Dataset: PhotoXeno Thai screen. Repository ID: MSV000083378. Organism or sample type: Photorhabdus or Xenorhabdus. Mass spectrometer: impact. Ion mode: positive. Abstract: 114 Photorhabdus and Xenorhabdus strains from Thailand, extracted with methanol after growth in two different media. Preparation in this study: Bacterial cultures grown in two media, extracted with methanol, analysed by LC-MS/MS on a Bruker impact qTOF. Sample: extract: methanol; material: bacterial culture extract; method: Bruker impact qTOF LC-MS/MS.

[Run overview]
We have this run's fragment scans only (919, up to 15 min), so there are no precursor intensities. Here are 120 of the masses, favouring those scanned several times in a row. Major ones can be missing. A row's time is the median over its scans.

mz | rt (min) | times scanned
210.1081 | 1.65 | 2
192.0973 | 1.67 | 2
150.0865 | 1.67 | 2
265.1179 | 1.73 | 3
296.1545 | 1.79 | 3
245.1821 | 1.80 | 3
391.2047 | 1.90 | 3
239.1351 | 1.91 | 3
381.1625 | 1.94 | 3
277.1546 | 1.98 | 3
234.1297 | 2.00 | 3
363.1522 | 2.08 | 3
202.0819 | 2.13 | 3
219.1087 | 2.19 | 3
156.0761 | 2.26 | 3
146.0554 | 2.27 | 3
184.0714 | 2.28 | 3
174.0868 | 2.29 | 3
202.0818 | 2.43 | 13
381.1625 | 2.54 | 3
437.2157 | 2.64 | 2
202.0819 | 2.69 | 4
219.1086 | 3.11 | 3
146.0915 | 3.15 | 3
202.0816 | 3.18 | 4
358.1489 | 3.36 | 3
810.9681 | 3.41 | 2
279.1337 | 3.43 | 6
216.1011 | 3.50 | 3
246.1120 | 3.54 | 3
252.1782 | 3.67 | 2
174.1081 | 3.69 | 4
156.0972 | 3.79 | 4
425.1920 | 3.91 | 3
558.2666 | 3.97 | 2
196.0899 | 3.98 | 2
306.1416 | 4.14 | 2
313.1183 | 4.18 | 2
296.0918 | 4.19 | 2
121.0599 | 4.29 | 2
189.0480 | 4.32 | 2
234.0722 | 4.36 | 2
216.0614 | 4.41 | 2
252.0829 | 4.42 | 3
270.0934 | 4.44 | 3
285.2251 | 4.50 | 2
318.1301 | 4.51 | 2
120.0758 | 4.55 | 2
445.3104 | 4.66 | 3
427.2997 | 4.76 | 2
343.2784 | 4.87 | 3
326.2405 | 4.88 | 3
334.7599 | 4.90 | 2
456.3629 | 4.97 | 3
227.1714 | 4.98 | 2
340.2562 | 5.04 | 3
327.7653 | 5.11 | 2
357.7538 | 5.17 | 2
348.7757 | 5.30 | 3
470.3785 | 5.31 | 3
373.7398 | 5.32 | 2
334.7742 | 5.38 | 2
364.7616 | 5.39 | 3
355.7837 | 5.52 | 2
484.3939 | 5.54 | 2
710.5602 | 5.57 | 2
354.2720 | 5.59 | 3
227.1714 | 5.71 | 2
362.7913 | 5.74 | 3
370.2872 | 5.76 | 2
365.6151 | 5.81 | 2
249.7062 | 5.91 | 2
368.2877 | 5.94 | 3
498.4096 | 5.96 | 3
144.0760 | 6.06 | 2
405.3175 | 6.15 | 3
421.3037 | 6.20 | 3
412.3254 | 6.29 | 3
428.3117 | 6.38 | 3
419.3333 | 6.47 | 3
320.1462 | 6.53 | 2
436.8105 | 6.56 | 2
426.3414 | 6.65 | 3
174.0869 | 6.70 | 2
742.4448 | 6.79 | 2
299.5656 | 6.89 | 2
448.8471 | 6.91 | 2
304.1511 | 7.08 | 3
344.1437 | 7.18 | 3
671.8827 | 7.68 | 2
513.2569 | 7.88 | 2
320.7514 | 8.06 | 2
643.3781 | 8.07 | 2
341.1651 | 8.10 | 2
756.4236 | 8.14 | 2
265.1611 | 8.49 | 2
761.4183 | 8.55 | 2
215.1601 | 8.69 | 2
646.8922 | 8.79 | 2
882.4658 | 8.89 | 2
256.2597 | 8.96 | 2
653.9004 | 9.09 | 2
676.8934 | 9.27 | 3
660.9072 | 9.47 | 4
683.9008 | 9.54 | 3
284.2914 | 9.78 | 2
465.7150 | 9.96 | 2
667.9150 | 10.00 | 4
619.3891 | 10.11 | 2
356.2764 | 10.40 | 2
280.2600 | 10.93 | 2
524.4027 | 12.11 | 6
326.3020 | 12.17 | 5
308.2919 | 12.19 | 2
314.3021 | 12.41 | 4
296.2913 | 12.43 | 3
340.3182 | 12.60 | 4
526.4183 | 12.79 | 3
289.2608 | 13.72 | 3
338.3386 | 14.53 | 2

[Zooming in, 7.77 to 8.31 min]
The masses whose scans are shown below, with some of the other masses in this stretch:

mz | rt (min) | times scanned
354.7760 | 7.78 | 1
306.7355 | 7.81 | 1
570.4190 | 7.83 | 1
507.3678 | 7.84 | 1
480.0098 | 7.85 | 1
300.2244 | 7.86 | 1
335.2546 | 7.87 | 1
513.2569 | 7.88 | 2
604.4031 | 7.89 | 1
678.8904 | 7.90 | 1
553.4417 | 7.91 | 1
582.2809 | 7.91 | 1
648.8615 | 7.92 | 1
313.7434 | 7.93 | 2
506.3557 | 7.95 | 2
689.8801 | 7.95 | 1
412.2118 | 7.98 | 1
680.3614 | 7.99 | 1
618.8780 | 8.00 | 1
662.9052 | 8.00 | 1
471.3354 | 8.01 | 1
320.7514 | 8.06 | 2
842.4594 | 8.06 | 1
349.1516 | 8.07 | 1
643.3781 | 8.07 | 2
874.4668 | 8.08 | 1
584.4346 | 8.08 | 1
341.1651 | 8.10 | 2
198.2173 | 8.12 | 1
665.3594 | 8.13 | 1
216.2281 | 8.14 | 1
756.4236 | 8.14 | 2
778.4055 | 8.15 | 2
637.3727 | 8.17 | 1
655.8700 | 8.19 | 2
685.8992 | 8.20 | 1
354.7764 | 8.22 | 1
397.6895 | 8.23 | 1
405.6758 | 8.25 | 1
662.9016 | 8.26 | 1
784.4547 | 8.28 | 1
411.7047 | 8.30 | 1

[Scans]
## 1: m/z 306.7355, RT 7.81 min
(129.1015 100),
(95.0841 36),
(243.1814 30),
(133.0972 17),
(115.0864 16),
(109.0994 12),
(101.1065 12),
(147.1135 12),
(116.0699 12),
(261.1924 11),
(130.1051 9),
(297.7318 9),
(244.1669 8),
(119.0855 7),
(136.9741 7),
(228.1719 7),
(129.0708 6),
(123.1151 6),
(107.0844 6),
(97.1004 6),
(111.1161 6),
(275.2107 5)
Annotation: Low-mass fragments fit 101.1065 C5H13N2+, 97.1004 C7H13+.

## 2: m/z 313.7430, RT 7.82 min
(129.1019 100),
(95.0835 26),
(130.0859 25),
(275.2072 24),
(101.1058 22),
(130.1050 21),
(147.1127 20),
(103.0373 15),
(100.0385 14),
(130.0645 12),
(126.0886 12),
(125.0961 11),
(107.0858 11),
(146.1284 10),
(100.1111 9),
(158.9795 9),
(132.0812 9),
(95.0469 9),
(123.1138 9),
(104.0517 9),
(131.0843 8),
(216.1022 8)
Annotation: Low-mass fragments fit 107.0858 C8H11+, 103.0373 C4H7O3+, 101.1058 C5H13N2+, 100.1111 C6H14N+.

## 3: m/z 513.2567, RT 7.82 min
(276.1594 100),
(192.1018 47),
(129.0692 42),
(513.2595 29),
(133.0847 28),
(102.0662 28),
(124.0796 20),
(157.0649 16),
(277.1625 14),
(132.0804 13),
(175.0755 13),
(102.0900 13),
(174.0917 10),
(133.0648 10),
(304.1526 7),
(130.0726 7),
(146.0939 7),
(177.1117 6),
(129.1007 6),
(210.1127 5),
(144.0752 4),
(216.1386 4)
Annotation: C28H37N2O7+; most likely C28H36N2O7 as [M+H]+. No structure assigned.
Peak assignments: 102.0900 C5H12NO+; 129.0692 C10H9+; 129.1007 C6H13N2O+; 132.0804 C9H10N+; 133.0648 C9H9O+; 146.0939 C10H12N+; 157.0649 C11H9O+; 174.0917 C11H12NO+; 175.0755 C11H11O2+; 192.1018 C11H14NO2+; 210.1127 C11H16NO3+; 216.1386 C14H18NO+; 276.1594 C16H22NO3+; 304.1526 C17H22NO4+; 513.2595 precursor

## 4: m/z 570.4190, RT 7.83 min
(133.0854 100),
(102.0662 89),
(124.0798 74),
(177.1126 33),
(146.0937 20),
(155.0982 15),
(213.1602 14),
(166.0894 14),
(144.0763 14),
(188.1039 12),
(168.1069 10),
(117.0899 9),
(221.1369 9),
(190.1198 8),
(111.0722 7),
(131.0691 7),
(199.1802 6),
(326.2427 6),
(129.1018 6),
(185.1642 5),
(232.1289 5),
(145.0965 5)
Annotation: C29H56N5O6+; most likely C29H55N5O6 as [M+H]+. No structure assigned. This scan alone may not settle the call.
Peak assignments: 102.0662 C3H8N3O+; 117.0899 C6H13O2+; 129.1018 C6H13N2O+; 131.0691 C6H11O3+; 144.0763 C5H10N3O2+; 145.0965 C6H13N2O2+; 185.1642 C10H21N2O+; 199.1802 C11H23N2O+; 232.1289 C9H18N3O4+; 326.2427 C17H32N3O3+

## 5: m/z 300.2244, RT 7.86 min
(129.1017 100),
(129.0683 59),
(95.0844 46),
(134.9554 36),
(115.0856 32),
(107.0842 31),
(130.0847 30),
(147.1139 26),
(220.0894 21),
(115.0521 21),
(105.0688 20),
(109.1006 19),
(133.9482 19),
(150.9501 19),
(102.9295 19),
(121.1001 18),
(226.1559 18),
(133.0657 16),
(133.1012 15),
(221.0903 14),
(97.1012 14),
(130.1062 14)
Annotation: Low-mass fragments fit 115.0856 C5H11N2O+, 97.1012 C7H13+. Ranked ion formulas (unconfirmed): C15H30N3O3+ 0.10.

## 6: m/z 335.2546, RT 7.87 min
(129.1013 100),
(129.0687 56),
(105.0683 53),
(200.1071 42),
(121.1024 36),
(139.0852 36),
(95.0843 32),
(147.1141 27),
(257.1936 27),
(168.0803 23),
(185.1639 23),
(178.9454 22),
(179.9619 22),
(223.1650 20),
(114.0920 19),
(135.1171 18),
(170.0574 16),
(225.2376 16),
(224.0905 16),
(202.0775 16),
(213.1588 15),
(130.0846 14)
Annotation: Low-mass fragments fit 135.1171 C10H15+.

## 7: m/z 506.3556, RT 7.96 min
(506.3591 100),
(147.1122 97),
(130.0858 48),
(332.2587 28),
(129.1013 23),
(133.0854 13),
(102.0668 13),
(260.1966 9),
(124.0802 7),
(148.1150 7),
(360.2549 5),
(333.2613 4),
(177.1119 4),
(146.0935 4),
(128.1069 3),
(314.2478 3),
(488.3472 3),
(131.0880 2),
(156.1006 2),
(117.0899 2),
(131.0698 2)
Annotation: C28H48N3O5+; most likely C28H47N3O5 as [M+H]+. No structure assigned.
Peak assignments: 129.1013 C6H13N2O+; 130.0858 C6H12NO2+; 147.1122 C6H15N2O2+; 332.2587 C21H34NO2+; 506.3591 precursor

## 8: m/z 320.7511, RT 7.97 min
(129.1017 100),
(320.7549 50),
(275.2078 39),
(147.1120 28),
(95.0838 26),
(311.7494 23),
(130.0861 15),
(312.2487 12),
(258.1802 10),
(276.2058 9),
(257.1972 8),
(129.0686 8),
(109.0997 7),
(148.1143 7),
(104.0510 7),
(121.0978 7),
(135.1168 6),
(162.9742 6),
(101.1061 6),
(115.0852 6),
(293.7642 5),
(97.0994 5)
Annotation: Low-mass fragments fit 115.0852 C5H11N2O+, 101.1061 C5H13N2+, 97.0994 C7H13+.

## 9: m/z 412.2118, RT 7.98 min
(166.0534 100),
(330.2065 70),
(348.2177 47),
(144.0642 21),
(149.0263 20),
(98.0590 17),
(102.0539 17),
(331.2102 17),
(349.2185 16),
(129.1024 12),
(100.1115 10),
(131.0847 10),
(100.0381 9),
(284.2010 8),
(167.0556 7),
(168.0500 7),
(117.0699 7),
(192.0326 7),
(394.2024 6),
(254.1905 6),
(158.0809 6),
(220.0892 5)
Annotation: Ranked ion formulas (unconfirmed): C21H34NO5S+ 0.72. If right, neutral C21H33NO5S, [M+H]+. If C21H34NO5S+: fragments: 394.2024 C21H32NO4S+, 192.0326 C6H10NO4S+, 166.0534 C5H12NO3S+, 158.0809 C7H12NO3+, 149.0263 C5H9O3S+, 144.0642 C6H10NO3+, 131.0847 C10H11+, 117.0699 C9H9+, 102.0539 C4H8NO2+, 100.1115 C6H14N+, 100.0381 C4H6NO2+, 98.0590 C5H8NO+.

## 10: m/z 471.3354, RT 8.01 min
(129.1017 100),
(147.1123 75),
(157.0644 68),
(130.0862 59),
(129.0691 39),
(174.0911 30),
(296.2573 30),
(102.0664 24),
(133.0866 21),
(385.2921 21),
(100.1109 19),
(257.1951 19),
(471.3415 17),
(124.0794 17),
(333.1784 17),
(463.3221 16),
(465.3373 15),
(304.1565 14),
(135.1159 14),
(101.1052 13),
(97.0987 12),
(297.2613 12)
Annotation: Low-mass fragments fit 101.1052 C5H13N2+, 100.1109 C6H14N+, 97.0987 C7H13+.

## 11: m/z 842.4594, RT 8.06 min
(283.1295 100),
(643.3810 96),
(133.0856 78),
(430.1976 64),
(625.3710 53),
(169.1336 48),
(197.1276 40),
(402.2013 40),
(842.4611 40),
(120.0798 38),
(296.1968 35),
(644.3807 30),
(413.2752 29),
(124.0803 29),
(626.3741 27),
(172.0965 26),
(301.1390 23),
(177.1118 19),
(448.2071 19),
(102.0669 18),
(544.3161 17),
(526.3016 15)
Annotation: C42H64N7O11+; most likely C42H63N7O11 as [M+H]+. No structure assigned. Class: Peptidomimetics.
Ranked candidates for C42H63N7O11 [M+H]+: CCCC(=O)NC(C(=O)NC1C(=O)NC(Cc2ccccc2)C(=O)N2CCCC2C(=O)NC(C(C)C)C(=O)NC(C(C)C)C(=O)NC(C(C)C)C(=O)OC1C)C(C)C(=O)O (in silico): 8%; CCCC(=O)NC(C(=O)NC1C(=O)NC(Cc2ccccc2)C(=O)N2CCCC2C(=O)NC(C(C)C)C(=O)NC(C(C)C)C(=O)NC(C(C)C)C(=O)OC1C(=O)O)C(C)C (in silico): 5%; not listed: 87%
Peak assignments: 120.0798 C8H10N+; 169.1336 C9H17N2O+; 172.0965 C8H14NO3+; 197.1276 C10H17N2O2+; 842.4611 precursor

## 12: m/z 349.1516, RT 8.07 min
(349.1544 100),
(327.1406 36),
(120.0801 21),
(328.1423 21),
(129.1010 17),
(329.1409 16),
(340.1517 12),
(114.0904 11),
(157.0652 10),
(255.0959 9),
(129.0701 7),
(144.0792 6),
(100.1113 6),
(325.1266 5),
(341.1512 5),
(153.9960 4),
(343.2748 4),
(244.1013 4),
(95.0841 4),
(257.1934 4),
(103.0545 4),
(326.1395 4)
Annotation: Low-mass fragments fit 100.1113 C6H14N+.

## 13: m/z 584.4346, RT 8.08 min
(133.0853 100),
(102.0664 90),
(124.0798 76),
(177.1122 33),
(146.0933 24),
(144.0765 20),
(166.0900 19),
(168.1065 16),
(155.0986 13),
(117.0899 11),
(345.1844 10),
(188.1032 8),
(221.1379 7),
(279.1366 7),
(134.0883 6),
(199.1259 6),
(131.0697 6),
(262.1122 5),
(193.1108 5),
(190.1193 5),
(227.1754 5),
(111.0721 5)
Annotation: C30H58N5O6+; most likely C30H57N5O6 as [M+H]+. No structure assigned. This scan alone may not settle the call.
Ranked candidates for C30H57N5O6 [M+H]+: CC(C)CC(N)C(=O)NC(CC(C)C)C(=O)NC(CC(C)C)C(=O)NC(CC(C)C)C(=O)NC(CC(C)C)C(=O)O: 30%; CCC(C)C(NC(=O)C(CC(C)C)NC(=O)C(NC(=O)C(CC(C)C)NC(=O)C(N)CC(C)C)C(C)CC)C(=O)O: 3%; not listed: 67%
Peak assignments: 102.0664 C3H8N3O+; 117.0899 C6H13O2+; 131.0697 C6H11O3+; 144.0765 C5H10N3O2+; 262.1122 C8H16N5O5+; 279.1366 C19H19O2+

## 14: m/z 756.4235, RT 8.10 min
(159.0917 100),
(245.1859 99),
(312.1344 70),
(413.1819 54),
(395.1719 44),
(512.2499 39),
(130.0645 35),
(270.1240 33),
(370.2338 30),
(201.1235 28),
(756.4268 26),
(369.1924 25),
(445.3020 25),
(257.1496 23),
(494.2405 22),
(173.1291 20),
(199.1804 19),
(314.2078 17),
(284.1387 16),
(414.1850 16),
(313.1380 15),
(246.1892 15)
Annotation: [M+H]+ of C38H57N7O9; a weak lead is CCC(C)C1NC(=O)C(C(C)C)NC(=O)C(C(C)O)NC(=O)C(Cc2c[nH]c3ccccc23)NC(=O)C(NC(C)=O)C(C)OC(=O)C(CC(C)C)NC1=O or something close to it. Class: Peptidomimetics.
Ranked candidates for C38H57N7O9 [M+H]+: CCC(C)C1NC(=O)C(C(C)C)NC(=O)C(C(C)O)NC(=O)C(Cc2c[nH]c3ccccc23)NC(=O)C(NC(C)=O)C(C)OC(=O)C(CC(C)C)NC1=O: 38%; not listed: 62%
Peak assignments: 130.0645 C9H8N+; 159.0917 C10H11N2+; 173.1291 C8H17N2O2+; 199.1804 C11H23N2O+; 201.1235 C9H17N2O3+; 512.2499 C26H34N5O6+; 756.4268 precursor

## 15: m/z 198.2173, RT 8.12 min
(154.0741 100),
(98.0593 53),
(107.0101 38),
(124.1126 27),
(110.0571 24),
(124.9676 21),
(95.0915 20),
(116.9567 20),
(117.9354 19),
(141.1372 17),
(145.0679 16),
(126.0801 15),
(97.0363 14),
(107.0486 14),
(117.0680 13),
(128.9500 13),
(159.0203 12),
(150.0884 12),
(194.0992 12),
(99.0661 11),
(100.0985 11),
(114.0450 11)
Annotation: Unassigned.

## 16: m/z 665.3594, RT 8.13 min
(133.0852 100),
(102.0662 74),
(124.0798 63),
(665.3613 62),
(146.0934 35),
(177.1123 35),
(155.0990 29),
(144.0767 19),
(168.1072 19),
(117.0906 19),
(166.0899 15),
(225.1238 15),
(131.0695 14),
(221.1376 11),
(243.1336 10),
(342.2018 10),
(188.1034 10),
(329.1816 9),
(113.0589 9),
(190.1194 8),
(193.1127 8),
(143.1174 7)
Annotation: Best ion formula, uncertain: C33H50N6NaO7+. Another ion of the same compound would help confirm this.
Peak assignments: 102.0662 C3H8N3O+; 113.0589 C6H9O2+; 117.0906 C6H13O2+; 131.0695 C6H11O3+; 143.1174 C7H15N2O+; 665.3613 precursor

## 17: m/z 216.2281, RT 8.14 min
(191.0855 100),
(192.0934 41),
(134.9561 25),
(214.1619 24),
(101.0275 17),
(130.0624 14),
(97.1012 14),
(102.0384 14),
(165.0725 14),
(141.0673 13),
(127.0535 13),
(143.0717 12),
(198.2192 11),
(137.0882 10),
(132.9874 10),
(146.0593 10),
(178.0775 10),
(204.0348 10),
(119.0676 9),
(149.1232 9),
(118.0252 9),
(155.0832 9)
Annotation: Mass differences fit H2O to 198.2192.

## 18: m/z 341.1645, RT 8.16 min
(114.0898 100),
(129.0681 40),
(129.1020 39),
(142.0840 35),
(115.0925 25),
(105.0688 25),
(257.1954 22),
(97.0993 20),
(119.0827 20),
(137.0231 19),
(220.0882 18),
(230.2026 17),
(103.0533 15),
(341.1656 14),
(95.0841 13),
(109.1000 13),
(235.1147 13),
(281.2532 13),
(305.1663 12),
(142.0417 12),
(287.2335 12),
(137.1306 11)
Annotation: Low-mass fragments fit 97.0993 C7H13+.

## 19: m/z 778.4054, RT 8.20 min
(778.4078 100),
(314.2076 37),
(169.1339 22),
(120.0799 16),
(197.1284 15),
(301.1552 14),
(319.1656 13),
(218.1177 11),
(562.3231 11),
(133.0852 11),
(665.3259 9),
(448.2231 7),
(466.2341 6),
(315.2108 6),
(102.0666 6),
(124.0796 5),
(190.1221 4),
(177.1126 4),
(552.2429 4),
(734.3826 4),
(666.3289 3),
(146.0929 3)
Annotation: Comes out with scan 14, and the two masses fit one molecule, C38H57N7O9, as [M+H]+ there and [M+Na]+ here. [M+Na]+ of C38H57N7O9; a weak lead is CCC(C)C1NC(=O)C(C(C)C)NC(=O)C(C(C)O)NC(=O)C(Cc2c[nH]c3ccccc23)NC(=O)C(NC(C)=O)C(C)OC(=O)C(CC(C)C)NC1=O or something close to it. Another ion of the same compound would help confirm this.
Peak assignments: 102.0666 C3H8N3O+; 120.0799 C8H10N+; 169.1339 C9H17N2O+; 190.1221 C12H16NO+; 218.1177 C13H16NO2+; 778.4078 precursor

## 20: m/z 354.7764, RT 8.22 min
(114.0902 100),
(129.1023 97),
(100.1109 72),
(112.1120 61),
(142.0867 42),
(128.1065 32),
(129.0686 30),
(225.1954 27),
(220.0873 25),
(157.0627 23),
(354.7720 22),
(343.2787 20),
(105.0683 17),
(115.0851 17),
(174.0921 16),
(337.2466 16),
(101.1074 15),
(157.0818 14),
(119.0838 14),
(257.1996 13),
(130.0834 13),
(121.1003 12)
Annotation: Low-mass fragments fit 115.0851 C5H11N2O+, 112.1120 C7H14N+, 101.1074 C5H13N2+, 100.1109 C6H14N+.

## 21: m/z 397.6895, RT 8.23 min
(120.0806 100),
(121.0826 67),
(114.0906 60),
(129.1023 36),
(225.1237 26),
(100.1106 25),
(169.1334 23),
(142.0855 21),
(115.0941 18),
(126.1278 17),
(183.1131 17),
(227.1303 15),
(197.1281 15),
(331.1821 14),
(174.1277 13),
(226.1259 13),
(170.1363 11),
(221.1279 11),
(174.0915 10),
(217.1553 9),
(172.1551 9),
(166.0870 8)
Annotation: Low-mass fragments fit 126.1278 C8H16N+, 100.1106 C6H14N+.

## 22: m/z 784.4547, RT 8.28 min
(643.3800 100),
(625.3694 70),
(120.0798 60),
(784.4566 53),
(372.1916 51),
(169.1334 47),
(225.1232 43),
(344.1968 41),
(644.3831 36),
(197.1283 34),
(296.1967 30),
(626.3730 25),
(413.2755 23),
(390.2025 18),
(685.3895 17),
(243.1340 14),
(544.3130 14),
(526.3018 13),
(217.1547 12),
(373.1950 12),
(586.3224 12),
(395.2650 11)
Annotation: [M+H]+ of C40H61N7O9; probably Xentrivalpeptide B, CC(=O)NC(C(=O)NC1C(=O)NC(Cc2ccccc2)C(=O)N2CCCC2C(=O)NC(C(C)C)C(=O)NC(C(C)C)C(=O)NC(C(C)C)C(=O)OC1C)C(C)C or a near isomer.
Peak assignments: 120.0798 C8H10N+; 169.1334 C9H17N2O+; 197.1283 C10H17N2O2+; 217.1547 C10H21N2O3+; 225.1232 C11H17N2O3+; 685.3895 C35H53N6O8+; 784.4566 precursor

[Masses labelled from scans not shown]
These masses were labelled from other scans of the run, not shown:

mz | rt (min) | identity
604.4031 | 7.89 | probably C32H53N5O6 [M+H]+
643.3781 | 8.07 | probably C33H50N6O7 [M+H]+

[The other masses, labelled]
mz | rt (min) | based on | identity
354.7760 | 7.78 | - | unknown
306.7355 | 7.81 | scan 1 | unknown
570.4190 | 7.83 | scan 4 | probably C29H55N5O6 [M+H]+
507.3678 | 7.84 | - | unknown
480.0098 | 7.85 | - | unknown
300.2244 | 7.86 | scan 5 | unknown
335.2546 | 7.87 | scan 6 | unknown
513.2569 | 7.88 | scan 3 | probably C28H36N2O7 [M+H]+
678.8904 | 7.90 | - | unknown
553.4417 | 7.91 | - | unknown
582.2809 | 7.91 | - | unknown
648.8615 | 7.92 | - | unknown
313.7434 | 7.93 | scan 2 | unknown
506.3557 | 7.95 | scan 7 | probably C28H47N3O5 [M+H]+
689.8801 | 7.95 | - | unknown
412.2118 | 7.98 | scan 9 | unknown
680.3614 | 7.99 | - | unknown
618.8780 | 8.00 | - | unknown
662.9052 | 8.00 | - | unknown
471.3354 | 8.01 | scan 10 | unknown
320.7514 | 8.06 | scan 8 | unknown
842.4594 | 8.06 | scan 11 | probably C42H63N7O11 [M+H]+
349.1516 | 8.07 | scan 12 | unknown
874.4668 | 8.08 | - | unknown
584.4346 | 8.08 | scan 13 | probably C30H57N5O6 [M+H]+
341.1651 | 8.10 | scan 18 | unknown
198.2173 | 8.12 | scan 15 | unknown
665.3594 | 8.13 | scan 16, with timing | probably [M+Na]+ of the molecule that gives 643.3781 (C33H50N6O7)
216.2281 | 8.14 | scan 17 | unknown
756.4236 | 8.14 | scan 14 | tentatively CCC(C)C1NC(=O)C(C(C)C)NC(=O)C(C(C)O)NC(=O)C(Cc2c[nH]c3ccccc23)NC(=O)C(NC(C)=O)C(C)OC(=O)C(CC(C)C)NC1=O or an isomer, C38H57N7O9 [M+H]+
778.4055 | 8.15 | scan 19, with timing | probably [M+Na]+ of the molecule that gives 756.4236 (C38H57N7O9)
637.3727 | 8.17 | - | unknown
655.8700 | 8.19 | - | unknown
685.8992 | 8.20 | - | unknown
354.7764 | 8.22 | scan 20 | unknown
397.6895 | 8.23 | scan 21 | unknown
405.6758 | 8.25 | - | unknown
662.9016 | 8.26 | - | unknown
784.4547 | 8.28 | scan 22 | likely Xentrivalpeptide B or an isomer, C40H61N7O9 [M+H]+
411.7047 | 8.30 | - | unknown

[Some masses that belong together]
- At 8.07 min, 2 masses probably come from one molecule, C33H50N6O7: 643.3781 [M+H]+ and 665.3594 [M+Na]+.
- At 8.14 min, 2 masses probably come from one molecule, tentatively CCC(C)C1NC(=O)C(C(C)C)NC(=O)C(C(C)O)NC(=O)C(Cc2c[nH]c3ccccc23)NC(=O)C(NC(C)=O)C(C)OC(=O)C(CC(C)C)NC1=O or an isomer (C38H57N7O9): 756.4236 [M+H]+ and 778.4055 [M+Na]+.